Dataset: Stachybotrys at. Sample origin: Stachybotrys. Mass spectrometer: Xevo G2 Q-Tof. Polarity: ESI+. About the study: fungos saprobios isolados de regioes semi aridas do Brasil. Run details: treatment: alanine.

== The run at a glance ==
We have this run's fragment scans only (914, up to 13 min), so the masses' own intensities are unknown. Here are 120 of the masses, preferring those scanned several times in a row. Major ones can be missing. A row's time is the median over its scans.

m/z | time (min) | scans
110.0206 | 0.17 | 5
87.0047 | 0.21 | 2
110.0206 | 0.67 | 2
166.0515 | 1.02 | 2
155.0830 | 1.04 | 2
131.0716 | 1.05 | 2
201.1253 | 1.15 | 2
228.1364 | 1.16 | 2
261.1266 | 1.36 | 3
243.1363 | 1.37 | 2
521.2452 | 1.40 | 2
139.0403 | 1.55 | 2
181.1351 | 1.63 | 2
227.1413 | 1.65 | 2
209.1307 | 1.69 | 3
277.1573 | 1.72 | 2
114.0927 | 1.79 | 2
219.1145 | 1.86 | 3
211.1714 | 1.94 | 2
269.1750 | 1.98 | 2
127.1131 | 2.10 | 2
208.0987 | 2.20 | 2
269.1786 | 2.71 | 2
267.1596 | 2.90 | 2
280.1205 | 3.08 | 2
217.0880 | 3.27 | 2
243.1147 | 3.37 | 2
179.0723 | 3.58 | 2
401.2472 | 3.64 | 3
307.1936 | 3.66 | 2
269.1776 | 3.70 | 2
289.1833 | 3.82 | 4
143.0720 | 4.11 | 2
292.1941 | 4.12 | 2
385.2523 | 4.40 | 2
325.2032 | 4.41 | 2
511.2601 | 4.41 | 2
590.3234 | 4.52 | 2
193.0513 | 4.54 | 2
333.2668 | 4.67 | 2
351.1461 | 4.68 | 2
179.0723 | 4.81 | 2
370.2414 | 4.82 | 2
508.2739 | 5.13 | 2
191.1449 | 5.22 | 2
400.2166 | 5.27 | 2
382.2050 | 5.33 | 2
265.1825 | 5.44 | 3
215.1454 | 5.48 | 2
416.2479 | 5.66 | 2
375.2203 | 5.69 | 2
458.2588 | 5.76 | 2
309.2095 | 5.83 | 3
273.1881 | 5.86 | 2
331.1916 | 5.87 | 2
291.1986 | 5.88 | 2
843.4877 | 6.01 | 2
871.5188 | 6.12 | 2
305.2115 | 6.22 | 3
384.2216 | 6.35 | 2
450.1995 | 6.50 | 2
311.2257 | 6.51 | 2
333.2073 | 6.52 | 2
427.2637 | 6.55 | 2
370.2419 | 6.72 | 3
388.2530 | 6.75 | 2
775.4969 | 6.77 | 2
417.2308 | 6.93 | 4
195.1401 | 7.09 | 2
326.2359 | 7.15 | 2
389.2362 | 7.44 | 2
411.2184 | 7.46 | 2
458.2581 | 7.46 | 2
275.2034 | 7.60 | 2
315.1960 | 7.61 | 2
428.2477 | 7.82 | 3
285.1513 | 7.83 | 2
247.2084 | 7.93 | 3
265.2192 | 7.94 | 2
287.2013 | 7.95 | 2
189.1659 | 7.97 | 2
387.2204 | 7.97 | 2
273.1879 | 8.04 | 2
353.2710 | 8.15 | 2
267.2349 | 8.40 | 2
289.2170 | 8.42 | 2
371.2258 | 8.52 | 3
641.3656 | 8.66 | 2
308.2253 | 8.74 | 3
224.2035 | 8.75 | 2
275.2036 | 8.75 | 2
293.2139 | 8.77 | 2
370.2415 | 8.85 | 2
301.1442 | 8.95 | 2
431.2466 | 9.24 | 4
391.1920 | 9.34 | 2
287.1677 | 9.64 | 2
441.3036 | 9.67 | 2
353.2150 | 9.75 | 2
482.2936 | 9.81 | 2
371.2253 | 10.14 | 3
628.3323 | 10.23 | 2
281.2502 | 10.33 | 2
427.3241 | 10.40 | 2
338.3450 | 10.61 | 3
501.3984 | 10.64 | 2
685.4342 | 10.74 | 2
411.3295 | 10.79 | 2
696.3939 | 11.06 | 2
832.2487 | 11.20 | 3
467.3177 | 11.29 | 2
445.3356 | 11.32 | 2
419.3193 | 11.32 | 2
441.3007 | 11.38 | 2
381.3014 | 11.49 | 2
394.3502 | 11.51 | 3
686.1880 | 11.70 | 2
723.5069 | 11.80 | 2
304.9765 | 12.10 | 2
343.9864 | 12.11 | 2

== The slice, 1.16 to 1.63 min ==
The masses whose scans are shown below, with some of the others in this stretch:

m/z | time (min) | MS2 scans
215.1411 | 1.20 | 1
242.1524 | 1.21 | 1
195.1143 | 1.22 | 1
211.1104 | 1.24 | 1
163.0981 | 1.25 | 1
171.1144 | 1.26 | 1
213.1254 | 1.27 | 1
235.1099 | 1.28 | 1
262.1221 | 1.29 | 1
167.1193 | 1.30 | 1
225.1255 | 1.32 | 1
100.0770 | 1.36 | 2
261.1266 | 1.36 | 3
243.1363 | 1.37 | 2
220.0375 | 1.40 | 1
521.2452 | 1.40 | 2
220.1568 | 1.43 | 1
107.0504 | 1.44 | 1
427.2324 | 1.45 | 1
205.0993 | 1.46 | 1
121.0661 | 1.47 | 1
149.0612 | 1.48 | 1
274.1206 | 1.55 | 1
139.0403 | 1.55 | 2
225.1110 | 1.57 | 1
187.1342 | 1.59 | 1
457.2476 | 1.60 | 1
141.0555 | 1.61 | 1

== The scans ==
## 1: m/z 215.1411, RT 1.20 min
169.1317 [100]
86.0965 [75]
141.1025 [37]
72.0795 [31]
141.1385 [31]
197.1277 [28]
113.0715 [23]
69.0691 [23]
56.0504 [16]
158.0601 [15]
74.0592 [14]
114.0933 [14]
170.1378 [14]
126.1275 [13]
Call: C10H19N2O3+; most likely C10H18N2O3 as [M+H]+. No structure assigned. Estimated probability 0.93.
Fragment ions:
  56.0504 C3H6N+ (loss of C7H13NO3)
  69.0691 C5H9+ (loss of C5H10N2O3)
  72.0795 C4H10N+ (loss of C6H9NO3)
  74.0592 C3H8NO+ (loss of C7H11NO2)
  86.0965 C5H12N+ (loss of C5H7NO3)
  113.0715 C5H9N2O+ (loss of C5H10O2)
  126.1275 C8H16N+ (loss of C2H3NO3)
  141.1025 C7H13N2O+ (loss of C3H6O2)
  141.1385 C8H17N2+ (loss of C2H2O3)
  197.1277 C10H17N2O2+ (loss of H2O)
Candidates for C10H18N2O3 [M+H]+, with the chance of each:
  CC(C)CC1NC(=O)C(C(C)O)NC1=O 0.23
  3-butan-2-yl-6-(1-hydroxyethyl)piperazine-2,5-dione, CCC(C)C1NC(=O)C(C(C)O)NC1=O (in silico) 0.10
  CC(C)CC1NC(C(C)C(=O)O)NC1=O 0.03
  none of these 0.64

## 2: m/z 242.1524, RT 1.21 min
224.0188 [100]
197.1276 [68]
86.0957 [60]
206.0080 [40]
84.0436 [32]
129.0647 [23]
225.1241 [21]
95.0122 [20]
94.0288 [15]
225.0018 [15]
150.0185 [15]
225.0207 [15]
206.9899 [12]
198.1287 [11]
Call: C11H20N3O3+; most likely C11H19N3O3 as [M+H]+. No structure assigned. A better scan would help confirm this. Estimated probability 0.91.
Fragment ions:
  84.0436 C4H6NO+ (loss of C7H14N2O2)
  86.0957 C5H12N+ (loss of C6H8N2O3)
  94.0288 C5H4NO+ (loss of C6H16N2O2)
  95.0122 C5H3O2+ (loss of C6H17N3O)
  129.0647 C5H9N2O2+ (loss of C6H11NO)
  197.1276 C10H17N2O2+ (loss of CH3NO)
  225.1241 C11H17N2O3+ (loss of NH3)
Candidates for C11H19N3O3 [M+H]+, with the chance of each:
  CC(C)CC1NC(=O)C(CCC(N)=O)NC1=O 0.46
  3-(5-butan-2-yl-3,6-dioxopiperazin-2-yl)propanamide, CCC(C)C1NC(=O)C(CCC(N)=O)NC1=O (in silico) 0.04
  none of these 0.50

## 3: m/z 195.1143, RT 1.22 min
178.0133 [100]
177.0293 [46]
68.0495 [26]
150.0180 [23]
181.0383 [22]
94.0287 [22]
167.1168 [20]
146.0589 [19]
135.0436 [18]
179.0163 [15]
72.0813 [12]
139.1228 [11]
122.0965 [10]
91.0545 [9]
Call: C10H15N2O2+; most likely C10H14N2O2 as [M+H]+. No structure assigned. Much of the strong signal is not assigned to this ion.

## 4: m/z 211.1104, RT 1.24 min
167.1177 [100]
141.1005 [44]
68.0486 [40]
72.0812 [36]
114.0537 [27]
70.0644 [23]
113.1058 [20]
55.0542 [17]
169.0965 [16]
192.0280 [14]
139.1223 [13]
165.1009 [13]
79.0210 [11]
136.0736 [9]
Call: C10H15N2O3+; most likely C10H14N2O3 as [M+H]+. No structure assigned. Estimated probability 0.84.
Fragment ions:
  55.0542 C4H7+ (loss of C6H8N2O3)
  68.0486 C4H6N+ (loss of C6H9NO3)
  70.0644 C4H8N+ (loss of C6H7NO3)
  72.0812 C4H10N+ (loss of C6H5NO3)
  114.0537 C5H8NO2+ (loss of C5H7NO)
  139.1223 C8H15N2+ (loss of C2O3)
  165.1009 C9H13N2O+ (loss of CH2O2)
  167.1177 C9H15N2O+ (loss of CO2)
  169.0965 C8H13N2O2+ (loss of C2H2O)

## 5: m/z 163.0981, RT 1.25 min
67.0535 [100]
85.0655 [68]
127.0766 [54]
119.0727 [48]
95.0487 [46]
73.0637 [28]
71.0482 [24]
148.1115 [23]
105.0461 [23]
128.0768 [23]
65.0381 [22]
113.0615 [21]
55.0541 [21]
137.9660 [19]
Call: Ion formula C7H15O4+; adduct and structure open.

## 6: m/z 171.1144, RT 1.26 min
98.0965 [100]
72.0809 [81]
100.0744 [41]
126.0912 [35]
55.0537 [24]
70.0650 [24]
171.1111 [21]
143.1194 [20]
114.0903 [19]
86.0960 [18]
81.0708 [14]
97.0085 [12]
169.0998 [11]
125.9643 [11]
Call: Tentatively 2-methyl-5-propan-2-yl-2,5-dihydropyrazine-3,6-diol, CC1N=C(O)C(C(C)C)N=C1O (C8H14N2O2, [M+H]+). Estimated probability 0.68.
Fragment ions:
  55.0537 C4H7+ (loss of C4H8N2O2)
  70.0650 C4H8N+ (loss of C4H7NO2)
  72.0809 C4H10N+ (loss of C4H5NO2)
  81.0708 C6H9+ (loss of C2H6N2O2)
  86.0960 C5H12N+ (loss of C3H3NO2)
  98.0965 C6H12N+ (loss of C2H3NO2)
  100.0744 C5H10NO+ (loss of C3H5NO)
  114.0903 C6H12NO+ (loss of C2H3NO)
  126.0912 C7H12NO+ (loss of CH3NO)
  171.1111 C8H15N2O2+ (precursor)
Candidates, with the chance of each:
  2-methyl-5-propan-2-yl-2,5-dihydropyrazine-3,6-diol, CC1N=C(O)C(C(C)C)N=C1O as [M+H]+ 0.68
  Val-L-Ala, CC(NC(=O)C(N)C(C)C)C(=O)O as [M+H-H2O]+ 0.04
  none of these 0.28

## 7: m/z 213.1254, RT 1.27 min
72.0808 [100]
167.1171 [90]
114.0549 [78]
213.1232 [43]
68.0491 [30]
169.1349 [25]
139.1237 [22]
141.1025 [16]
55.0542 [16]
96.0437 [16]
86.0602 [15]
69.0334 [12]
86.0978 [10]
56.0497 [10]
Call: C10H17N2O3+; most likely C10H16N2O3 as [M+H]+. No structure assigned. Estimated probability 0.84.
Fragment ions:
  55.0542 C4H7+ (loss of C6H10N2O3)
  56.0497 C3H6N+ (loss of C7H11NO3)
  68.0491 C4H6N+ (loss of C6H11NO3)
  69.0334 C4H5O+ (loss of C6H12N2O2)
  72.0808 C4H10N+ (loss of C6H7NO3)
  86.0602 C4H8NO+ (loss of C6H9NO2)
  96.0437 C5H6NO+ (loss of C5H11NO2)
  114.0549 C5H8NO2+ (loss of C5H9NO)
  139.1237 C8H15N2+ (loss of C2H2O3)
  141.1025 C7H13N2O+ (loss of C3H4O2)
  167.1171 C9H15N2O+ (loss of CH2O2)
  213.1232 C10H17N2O3+ (precursor)

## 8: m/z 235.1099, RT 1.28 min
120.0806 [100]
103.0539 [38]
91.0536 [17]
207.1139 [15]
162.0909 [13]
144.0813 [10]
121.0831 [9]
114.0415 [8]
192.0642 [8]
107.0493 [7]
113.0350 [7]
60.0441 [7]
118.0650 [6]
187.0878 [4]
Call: C12H15N2O3+; most likely C12H14N2O3 as [M+H]+. No structure assigned. Estimated probability 0.94.
Fragment ions:
  60.0441 C2H6NO+ (loss of C10H9NO2)
  91.0536 C7H7+ (loss of C5H8N2O3)
  103.0539 C8H7+ (loss of C4H8N2O3)
  107.0493 C7H7O+ (loss of C5H8N2O2)
  113.0350 C4H5N2O2+ (loss of C8H10O)
  118.0650 C8H8N+ (loss of C4H7NO3)
  120.0806 C8H10N+ (loss of C4H5NO3)
  144.0813 C10H10N+ (loss of C2H5NO3)
  162.0909 C10H12NO+ (loss of C2H3NO2)
  192.0642 C10H10NO3+ (loss of C2H5N)
Candidates for C12H14N2O3 [M+H]+, with the chance of each:
  CYCLO(-PHE-SER), O=C1NC(Cc2ccccc2)C(=O)NC1CO 0.43
  6-benzyl-3-hydroxy-3-methylpiperazine-2,5-dione, CC1(O)NC(=O)C(Cc2ccccc2)NC1=O 0.06
  NC(CO)C1=NC(Cc2ccccc2)C(=O)O1 (in silico) 0.03
  none of these 0.48

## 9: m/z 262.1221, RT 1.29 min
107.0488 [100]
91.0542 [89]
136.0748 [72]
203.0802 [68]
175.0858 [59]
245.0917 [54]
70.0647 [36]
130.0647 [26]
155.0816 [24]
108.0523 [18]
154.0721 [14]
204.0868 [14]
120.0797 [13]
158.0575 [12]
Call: Mass differences fit NH3 to 245.0917. Ranked ion formulas (unconfirmed): C13H16N3O3+, score 0.74. Top candidate: [M+H]+ of C13H15N3O3. Assuming C13H16N3O3+: fragment formulas: 245.0917 C13H13N2O3+, 203.0802 C11H11N2O2+, 175.0858 C10H11N2O+, 155.0816 C7H11N2O2+, 136.0748 C8H10NO+, 130.0647 C9H8N+, 120.0797 C8H10N+, 107.0488 C7H7O+, 91.0542 C7H7+, 70.0647 C4H8N+.

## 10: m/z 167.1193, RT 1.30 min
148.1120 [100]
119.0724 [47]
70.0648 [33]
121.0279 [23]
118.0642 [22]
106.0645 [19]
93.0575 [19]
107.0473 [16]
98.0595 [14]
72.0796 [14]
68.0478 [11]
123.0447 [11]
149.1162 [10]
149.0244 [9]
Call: C9H15N2O+; most likely C9H14N2O as [M+H]+. No structure assigned. Estimated probability 0.91.
Fragment ions:
  70.0648 C4H8N+ (loss of C5H7NO)
  72.0796 C4H10N+ (loss of C5H5NO)
  93.0575 C6H7N+•
  98.0595 C5H8NO+ (loss of C4H7N)
  106.0645 C7H8N+ (loss of C2H7NO)
  118.0642 C8H8N+
  119.0724 C8H9N+•

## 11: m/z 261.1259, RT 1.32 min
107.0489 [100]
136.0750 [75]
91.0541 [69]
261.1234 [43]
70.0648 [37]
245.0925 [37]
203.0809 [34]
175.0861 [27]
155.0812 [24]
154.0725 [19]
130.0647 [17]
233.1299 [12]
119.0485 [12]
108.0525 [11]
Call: C14H16N2O3, [M+H]+: cyclo(tyrosyl-prolyl) or an isomer (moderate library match). C1(Cc2ccc(O)cc2)NC(=O)C2CCCN2C1=O.
Fragment ions:
  70.0648 C4H8N+ (loss of C10H9NO3)
  91.0541 C7H7+ (loss of C7H10N2O3)
  107.0489 C7H7O+ (loss of C7H10N2O2)
  119.0485 C8H7O+ (loss of C6H10N2O2)
  136.0750 C8H10NO+ (loss of C6H7NO2)
  154.0725 C7H10N2O2+•
  155.0812 C7H11N2O2+ (loss of C7H6O)
  261.1234 C14H17N2O3+ (precursor)

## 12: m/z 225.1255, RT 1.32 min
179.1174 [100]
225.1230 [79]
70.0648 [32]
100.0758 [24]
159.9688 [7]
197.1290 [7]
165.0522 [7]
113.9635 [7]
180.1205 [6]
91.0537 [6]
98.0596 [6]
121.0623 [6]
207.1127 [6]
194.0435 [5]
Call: Ion formula C11H17N2O3+; adduct and structure open. Estimated probability 0.98.
Fragment ions:
  70.0648 C4H8N+ (loss of C7H9NO3)
  91.0537 C7H7+ (loss of C4H10N2O3)
  98.0596 C5H8NO+ (loss of C6H9NO2)
  100.0758 C5H10NO+ (loss of C6H7NO2)
  179.1174 C10H15N2O+ (loss of CH2O2)
  197.1290 C10H17N2O2+ (loss of CO)
  207.1127 C11H15N2O2+ (loss of H2O)
  225.1230 C11H17N2O3+ (precursor)

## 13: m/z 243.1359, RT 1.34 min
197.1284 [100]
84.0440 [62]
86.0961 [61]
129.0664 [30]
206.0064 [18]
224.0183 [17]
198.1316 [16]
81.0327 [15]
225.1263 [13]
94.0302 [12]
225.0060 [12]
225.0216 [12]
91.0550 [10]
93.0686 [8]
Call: C11H19N2O4+; most likely C11H18N2O4 as [M+H]+. No structure assigned. Estimated probability 0.81.
Fragment ions:
  81.0327 C5H5O+ (loss of C6H14N2O3)
  84.0440 C4H6NO+ (loss of C7H13NO3)
  86.0961 C5H12N+ (loss of C6H7NO4)
  91.0550 C7H7+ (loss of C4H12N2O4)
  93.0686 C7H9+ (loss of C4H10N2O4)
  129.0664 C5H9N2O2+ (loss of C6H10O2)
  197.1284 C10H17N2O2+ (loss of CH2O2)
Candidates for C11H18N2O4 [M+H]+, with the chance of each:
  Pyroglutamylleucine, CC(C)CC(NC(=O)C1CCC(=O)N1)C(=O)O 0.08
  PyroglutamylIsoleucine, CCC(C)C(NC(=O)C1CCC(=O)N1)C(=O)O 0.05
  none of these 0.87

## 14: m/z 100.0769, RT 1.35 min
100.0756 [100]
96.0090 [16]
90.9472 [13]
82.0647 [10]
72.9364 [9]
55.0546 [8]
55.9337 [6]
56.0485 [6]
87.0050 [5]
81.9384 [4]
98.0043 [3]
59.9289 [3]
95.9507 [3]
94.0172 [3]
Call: C5H10NO+; most likely C5H9NO as [M+H]+. No structure assigned.

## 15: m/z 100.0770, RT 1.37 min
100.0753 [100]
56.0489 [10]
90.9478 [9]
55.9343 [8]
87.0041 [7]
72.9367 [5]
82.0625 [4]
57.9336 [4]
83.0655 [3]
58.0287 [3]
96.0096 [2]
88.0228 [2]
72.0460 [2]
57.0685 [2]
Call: C5H10NO+; most likely C5H9NO as [M+H]+. No structure assigned.

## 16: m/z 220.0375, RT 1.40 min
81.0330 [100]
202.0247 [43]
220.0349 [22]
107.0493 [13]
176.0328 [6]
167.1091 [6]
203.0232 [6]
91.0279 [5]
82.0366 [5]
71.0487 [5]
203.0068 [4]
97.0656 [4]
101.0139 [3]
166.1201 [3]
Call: Mass differences fit H2O to 202.0247. Ranked ion formulas (unconfirmed): C9H6N3O4+, score 0.85. Top candidate: [M+H]+ of C9H5N3O4.

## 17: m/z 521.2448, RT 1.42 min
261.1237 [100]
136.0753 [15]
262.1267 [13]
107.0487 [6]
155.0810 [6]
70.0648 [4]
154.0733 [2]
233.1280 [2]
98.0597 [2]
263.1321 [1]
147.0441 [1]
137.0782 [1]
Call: Elutes with scan 11, and together they fit one molecule, C14H16N2O3, as [M+H]+ there and [2M+H]+ here. So this ion is probably C28H33N4O6+.
Fragment ions:
  70.0648 C4H8N+
  107.0487 C7H7O+
  136.0753 C8H10NO+
  155.0810 C7H11N2O2+
  261.1237 C14H17N2O3+

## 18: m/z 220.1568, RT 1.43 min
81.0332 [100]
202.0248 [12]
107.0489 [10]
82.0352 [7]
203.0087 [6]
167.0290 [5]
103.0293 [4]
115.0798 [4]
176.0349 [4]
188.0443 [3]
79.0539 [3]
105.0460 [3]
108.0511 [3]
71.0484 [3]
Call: Ion formula probably C10H22NO4+. Estimated probability 0.67.
Fragment ions:
  81.0332 C5H5O+
  107.0489 C7H7O+

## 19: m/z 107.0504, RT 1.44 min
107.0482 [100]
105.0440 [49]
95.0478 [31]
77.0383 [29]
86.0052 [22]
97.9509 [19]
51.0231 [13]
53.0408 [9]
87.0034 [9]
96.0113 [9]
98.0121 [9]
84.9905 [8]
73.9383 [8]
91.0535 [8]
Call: Ion formula probably C7H7O+.

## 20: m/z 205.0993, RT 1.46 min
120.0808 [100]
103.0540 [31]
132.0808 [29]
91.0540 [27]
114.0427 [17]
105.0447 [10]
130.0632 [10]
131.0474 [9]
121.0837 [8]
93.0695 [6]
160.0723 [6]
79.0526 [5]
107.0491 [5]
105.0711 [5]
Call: C11H13N2O2+; most likely C11H12N2O2 as [M+H]+. No structure assigned. Estimated probability 0.95.
Fragment ions:
  91.0540 C7H7+ (loss of C4H6N2O2)
  93.0695 C7H9+ (loss of C4H4N2O2)
  103.0540 C8H7+ (loss of C3H6N2O2)
  105.0447 C6H5N2+ (loss of C5H8O2)
  107.0491 C7H7O+ (loss of C4H6N2O)
  120.0808 C8H10N+ (loss of C3H3NO2)
  132.0808 C9H10N+ (loss of C2H3NO2)

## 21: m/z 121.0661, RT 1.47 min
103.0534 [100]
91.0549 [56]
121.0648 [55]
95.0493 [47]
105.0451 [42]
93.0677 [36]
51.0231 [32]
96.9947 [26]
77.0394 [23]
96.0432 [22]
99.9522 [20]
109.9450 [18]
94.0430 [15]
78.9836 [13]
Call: Ion formula C8H9O+; adduct and structure open. Estimated probability 1.00.
Fragment ions:
  51.0231 C4H3+ (loss of C4H6O)
  77.0394 C6H5+ (loss of C2H4O)
  91.0549 C7H7+ (loss of CH2O)
  95.0493 C6H7O+ (loss of C2H2)
  103.0534 C8H7+ (loss of H2O)
  121.0648 C8H9O+ (precursor)

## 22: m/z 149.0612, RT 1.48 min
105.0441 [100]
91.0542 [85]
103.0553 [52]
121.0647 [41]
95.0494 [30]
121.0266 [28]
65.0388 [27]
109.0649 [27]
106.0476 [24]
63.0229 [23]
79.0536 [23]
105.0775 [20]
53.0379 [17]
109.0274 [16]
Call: Ion formula C9H9O2+; adduct and structure open. Much of the strong signal is not assigned to this ion.

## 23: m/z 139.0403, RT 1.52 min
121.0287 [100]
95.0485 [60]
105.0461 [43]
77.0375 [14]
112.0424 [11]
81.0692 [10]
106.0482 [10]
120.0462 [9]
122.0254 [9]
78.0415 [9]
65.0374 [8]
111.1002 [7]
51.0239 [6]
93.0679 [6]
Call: Ion formula C7H7O3+; adduct and structure open. Estimated probability 1.00.
Fragment ions:
  51.0239 C4H3+ (loss of C3H4O3)
  65.0374 C5H5+ (loss of C2H2O3)
  77.0375 C6H5+ (loss of CH2O3)
  95.0485 C6H7O+ (loss of CO2)
  121.0287 C7H5O2+ (loss of H2O)
Candidates for C7H6O3 [M+H]+, with the chance of each:
  4-Hydroxybenzoic acid, O=C(O)c1ccc(O)cc1 0.07
  Salicylic acid, O=C(O)c1ccccc1O 0.03
  none of these 0.90

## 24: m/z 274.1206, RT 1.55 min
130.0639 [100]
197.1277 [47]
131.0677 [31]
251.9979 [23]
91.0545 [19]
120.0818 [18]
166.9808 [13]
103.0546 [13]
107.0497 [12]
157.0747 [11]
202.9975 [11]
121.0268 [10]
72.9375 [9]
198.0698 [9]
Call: Ion formula probably C14H16N3O3+. Estimated probability 0.68.
Fragment ions:
  91.0545 C7H7+ (loss of C7H9N3O3)
  103.0546 C8H7+ (loss of C6H9N3O3)
  107.0497 C7H7O+ (loss of C7H9N3O2)
  130.0639 C9H8N+ (loss of C5H8N2O3)
  157.0747 C10H9N2+ (loss of C4H7NO3)

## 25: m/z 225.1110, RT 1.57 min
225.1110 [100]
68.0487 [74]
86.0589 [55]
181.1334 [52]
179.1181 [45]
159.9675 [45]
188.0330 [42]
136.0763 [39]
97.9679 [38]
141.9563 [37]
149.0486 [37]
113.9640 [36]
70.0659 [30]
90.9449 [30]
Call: Fragments with one fitting formula: 86.0589 C4H8NO+, 70.0659 C4H8N+, 68.0487 C4H6N+.

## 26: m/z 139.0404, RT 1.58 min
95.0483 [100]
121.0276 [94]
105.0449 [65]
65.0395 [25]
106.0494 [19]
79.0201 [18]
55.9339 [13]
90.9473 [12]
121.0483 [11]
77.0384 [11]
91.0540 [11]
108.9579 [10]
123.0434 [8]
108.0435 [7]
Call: C7H7O3+; most likely C7H6O3 as [M+H]+. No structure assigned. Estimated probability 0.90.
Fragment ions:
  65.0395 C5H5+ (loss of C2H2O3)
  77.0384 C6H5+ (loss of CH2O3)
  95.0483 C6H7O+ (loss of CO2)
  121.0276 C7H5O2+ (loss of H2O)
Candidates for C7H6O3 [M+H]+, with the chance of each:
  4-Hydroxybenzoic acid, O=C(O)c1ccc(O)cc1 0.07
  Salicylic acid, O=C(O)c1ccccc1O 0.05
  2-pyran-4-ylideneacetic acid, O=C(O)C=C1C=COC=C1 0.04
  none of these 0.84

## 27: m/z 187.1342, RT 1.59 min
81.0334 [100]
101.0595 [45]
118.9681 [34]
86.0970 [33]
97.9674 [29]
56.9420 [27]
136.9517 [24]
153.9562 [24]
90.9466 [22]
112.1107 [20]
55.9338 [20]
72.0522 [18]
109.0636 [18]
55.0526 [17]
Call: Not annotated.

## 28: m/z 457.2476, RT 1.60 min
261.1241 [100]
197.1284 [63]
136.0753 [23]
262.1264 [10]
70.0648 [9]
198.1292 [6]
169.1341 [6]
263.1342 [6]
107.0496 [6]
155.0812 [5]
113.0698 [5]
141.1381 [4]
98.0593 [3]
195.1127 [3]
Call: Tentatively Mabetailiamide, CC(C)C1NC(=O)C2CCCN2C(=O)C(Cc2ccc(O)cc2)NC(=O)C2CCCN2C1=O or a related isomer (C24H32N4O5, [M+H]+). Estimated probability 0.58. Likely class: Carboxylic acids and derivatives.
Fragment ions:
  70.0648 C4H8N+
  107.0496 C7H7O+
  113.0698 C5H9N2O+
  136.0753 C8H10NO+
  141.1381 C8H17N2+
  155.0812 C7H11N2O2+
  169.1341 C9H17N2O+
  197.1284 C10H17N2O2+
  261.1241 C14H17N2O3+ (loss of C10H16N2O2)
  263.1342 C9H19N4O5+ (loss of C15H14)

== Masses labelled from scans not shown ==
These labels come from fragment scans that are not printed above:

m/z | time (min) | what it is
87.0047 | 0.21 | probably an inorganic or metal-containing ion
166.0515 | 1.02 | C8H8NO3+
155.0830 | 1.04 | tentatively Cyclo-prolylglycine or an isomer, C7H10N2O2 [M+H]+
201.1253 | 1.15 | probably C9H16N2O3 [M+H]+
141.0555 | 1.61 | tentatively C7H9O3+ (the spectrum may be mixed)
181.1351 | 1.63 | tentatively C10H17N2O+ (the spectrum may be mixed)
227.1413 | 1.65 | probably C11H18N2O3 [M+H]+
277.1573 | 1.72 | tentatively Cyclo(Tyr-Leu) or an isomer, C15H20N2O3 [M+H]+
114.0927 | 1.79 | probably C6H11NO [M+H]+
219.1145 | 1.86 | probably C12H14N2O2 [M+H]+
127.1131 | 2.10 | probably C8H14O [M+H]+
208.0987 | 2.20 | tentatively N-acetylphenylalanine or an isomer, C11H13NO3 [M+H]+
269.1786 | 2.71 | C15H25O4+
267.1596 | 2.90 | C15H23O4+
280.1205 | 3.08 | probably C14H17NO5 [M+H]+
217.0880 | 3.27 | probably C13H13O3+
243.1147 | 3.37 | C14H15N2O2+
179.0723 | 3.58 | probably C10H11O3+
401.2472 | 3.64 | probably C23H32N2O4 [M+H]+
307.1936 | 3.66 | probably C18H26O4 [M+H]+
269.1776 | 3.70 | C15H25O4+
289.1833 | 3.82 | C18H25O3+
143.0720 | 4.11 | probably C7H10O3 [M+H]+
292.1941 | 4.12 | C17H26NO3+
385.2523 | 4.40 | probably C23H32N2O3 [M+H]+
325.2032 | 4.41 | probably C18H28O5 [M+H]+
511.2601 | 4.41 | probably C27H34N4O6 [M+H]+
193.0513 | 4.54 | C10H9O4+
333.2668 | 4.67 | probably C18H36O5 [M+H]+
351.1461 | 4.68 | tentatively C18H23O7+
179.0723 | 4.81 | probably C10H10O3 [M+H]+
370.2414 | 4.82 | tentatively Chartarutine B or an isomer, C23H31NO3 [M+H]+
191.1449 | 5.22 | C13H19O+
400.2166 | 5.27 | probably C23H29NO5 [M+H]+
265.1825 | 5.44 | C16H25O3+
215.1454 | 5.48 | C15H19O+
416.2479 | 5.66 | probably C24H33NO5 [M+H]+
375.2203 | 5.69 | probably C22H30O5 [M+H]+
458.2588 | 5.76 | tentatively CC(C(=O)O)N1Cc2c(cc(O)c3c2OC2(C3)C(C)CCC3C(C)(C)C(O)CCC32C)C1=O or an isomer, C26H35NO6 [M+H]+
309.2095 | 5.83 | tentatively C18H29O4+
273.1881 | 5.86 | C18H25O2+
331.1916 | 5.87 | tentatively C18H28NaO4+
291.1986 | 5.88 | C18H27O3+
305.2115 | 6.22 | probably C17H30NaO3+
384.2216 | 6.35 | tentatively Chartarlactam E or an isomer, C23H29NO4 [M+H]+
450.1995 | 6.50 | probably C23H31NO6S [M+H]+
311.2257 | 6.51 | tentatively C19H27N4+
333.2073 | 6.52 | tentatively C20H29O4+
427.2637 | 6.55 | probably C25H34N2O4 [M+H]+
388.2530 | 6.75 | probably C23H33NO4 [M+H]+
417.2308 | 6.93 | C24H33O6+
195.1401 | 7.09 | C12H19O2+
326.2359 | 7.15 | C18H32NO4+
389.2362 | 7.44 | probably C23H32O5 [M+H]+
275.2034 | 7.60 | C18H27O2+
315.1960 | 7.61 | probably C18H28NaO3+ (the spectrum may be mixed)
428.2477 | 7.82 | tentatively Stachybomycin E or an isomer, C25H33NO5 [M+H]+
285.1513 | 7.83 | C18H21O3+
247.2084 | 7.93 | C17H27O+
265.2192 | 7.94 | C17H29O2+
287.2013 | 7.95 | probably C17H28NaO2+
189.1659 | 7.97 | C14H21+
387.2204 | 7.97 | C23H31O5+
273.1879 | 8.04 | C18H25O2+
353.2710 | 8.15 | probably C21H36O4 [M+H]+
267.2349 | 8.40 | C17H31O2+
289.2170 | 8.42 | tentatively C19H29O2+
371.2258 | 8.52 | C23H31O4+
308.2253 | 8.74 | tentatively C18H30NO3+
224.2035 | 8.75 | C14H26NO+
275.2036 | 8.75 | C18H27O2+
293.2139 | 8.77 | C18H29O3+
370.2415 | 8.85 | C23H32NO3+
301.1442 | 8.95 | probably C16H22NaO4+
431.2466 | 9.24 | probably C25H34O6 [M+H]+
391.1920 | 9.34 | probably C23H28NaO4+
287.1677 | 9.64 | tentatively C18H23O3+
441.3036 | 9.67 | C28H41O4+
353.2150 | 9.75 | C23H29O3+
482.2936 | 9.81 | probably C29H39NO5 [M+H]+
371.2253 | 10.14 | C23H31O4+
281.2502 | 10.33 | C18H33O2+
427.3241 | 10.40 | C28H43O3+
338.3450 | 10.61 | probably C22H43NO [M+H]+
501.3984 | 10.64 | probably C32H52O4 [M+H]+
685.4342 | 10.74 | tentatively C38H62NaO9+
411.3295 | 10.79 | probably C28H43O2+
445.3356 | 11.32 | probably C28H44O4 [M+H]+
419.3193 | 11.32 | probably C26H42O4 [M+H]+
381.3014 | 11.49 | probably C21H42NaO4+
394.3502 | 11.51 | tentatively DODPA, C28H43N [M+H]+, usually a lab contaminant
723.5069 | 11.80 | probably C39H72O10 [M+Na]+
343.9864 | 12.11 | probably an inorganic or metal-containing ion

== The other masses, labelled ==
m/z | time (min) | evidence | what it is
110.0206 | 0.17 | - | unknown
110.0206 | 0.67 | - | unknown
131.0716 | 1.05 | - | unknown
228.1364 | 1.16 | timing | probably [M+NH4]+ of the molecule that gives 211.1104 (C10H14N2O3)
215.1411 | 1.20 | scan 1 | probably C10H18N2O3 [M+H]+
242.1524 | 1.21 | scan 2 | probably C11H19N3O3 [M+H]+
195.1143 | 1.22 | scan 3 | probably C10H14N2O2 [M+H]+ (the spectrum may be mixed)
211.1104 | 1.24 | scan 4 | probably C10H14N2O3 [M+H]+
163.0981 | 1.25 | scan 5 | probably C7H15O4+
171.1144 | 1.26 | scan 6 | tentatively 2-methyl-5-propan-2-yl-2,5-dihydropyrazine-3,6-diol, C8H14N2O2 [M+H]+
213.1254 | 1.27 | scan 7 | probably C10H16N2O3 [M+H]+
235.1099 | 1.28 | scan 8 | probably C12H14N2O3 [M+H]+
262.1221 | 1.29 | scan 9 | unknown
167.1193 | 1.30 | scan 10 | probably C9H14N2O [M+H]+
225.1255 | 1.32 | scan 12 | C11H17N2O3+
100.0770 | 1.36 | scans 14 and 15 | probably C5H9NO [M+H]+
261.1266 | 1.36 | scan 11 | tentatively cyclo(tyrosyl-prolyl) or an isomer, C14H16N2O3 [M+H]+
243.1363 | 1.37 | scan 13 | probably C11H18N2O4 [M+H]+
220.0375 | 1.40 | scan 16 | unknown
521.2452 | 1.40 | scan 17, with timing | probably [2M+H]+ of the molecule that gives 261.1266 (tentatively cyclo(tyrosyl-prolyl) or an isomer)
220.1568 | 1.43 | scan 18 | tentatively C10H22NO4+
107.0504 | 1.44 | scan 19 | tentatively C7H7O+
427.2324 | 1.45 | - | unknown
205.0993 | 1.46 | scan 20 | probably C11H12N2O2 [M+H]+
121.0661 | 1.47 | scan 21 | C8H9O+
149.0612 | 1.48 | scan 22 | probably C9H9O2+ (the spectrum may be mixed)
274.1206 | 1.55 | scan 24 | tentatively C14H16N3O3+
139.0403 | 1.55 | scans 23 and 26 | probably C7H6O3 [M+H]+
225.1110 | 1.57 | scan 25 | unknown
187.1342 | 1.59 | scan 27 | unknown
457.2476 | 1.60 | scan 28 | tentatively Mabetailiamide or an isomer, C24H32N4O5 [M+H]+
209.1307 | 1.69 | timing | probably [M+H-H2O]+ of the molecule that gives 227.1413 (C11H18N2O3)
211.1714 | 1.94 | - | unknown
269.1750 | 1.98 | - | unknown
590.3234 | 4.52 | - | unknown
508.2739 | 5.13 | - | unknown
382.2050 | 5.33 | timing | probably [M+H-H2O]+ of the molecule that gives 400.2166 (C23H29NO5)
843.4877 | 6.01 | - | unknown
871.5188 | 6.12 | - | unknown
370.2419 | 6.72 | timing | probably [M+H-H2O]+ of the molecule that gives 388.2530 (C23H33NO4)
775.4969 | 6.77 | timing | probably [2M+H]+ of the molecule that gives 388.2530 (C23H33NO4)
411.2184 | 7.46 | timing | probably [M+Na]+ of the molecule that gives 389.2362 (C23H32O5)
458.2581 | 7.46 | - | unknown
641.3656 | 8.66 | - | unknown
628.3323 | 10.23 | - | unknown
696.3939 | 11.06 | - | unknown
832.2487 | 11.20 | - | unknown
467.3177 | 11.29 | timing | probably [M+Na]+ of the molecule that gives 445.3356 (C28H44O4)
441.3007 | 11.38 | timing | probably [M+Na]+ of the molecule that gives 419.3193 (C26H42O4)
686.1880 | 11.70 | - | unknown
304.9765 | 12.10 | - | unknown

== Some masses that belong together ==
- At 1.24 min, 2 masses probably come from one molecule, C10H14N2O3: 211.1104 [M+H]+ and 228.1364 [M+NH4]+.
- At 1.36 min, 2 masses probably come from one molecule, tentatively cyclo(tyrosyl-prolyl) or an isomer (C14H16N2O3): 261.1266 [M+H]+ and 521.2452 [2M+H]+.
- At 1.65 min, 2 masses probably come from one molecule, C11H18N2O3: 227.1413 [M+H]+ and 209.1307 [M+H-H2O]+.
- At 5.27 min, 2 masses probably come from one molecule, C23H29NO5: 400.2166 [M+H]+ and 382.2050 [M+H-H2O]+.
- At 6.75 min, 3 masses probably come from one molecule, C23H33NO4: 388.2530 [M+H]+, 370.2419 [M+H-H2O]+ and 775.4969 [2M+H]+.
- At 7.44 min, 2 masses probably come from one molecule, C23H32O5: 389.2362 [M+H]+ and 411.2184 [M+Na]+.
- At 11.32 min, 2 masses probably come from one molecule, C28H44O4: 445.3356 [M+H]+ and 467.3177 [M+Na]+.
- At 11.32 min, 2 masses probably come from one molecule, C26H42O4: 419.3193 [M+H]+ and 441.3007 [M+Na]+.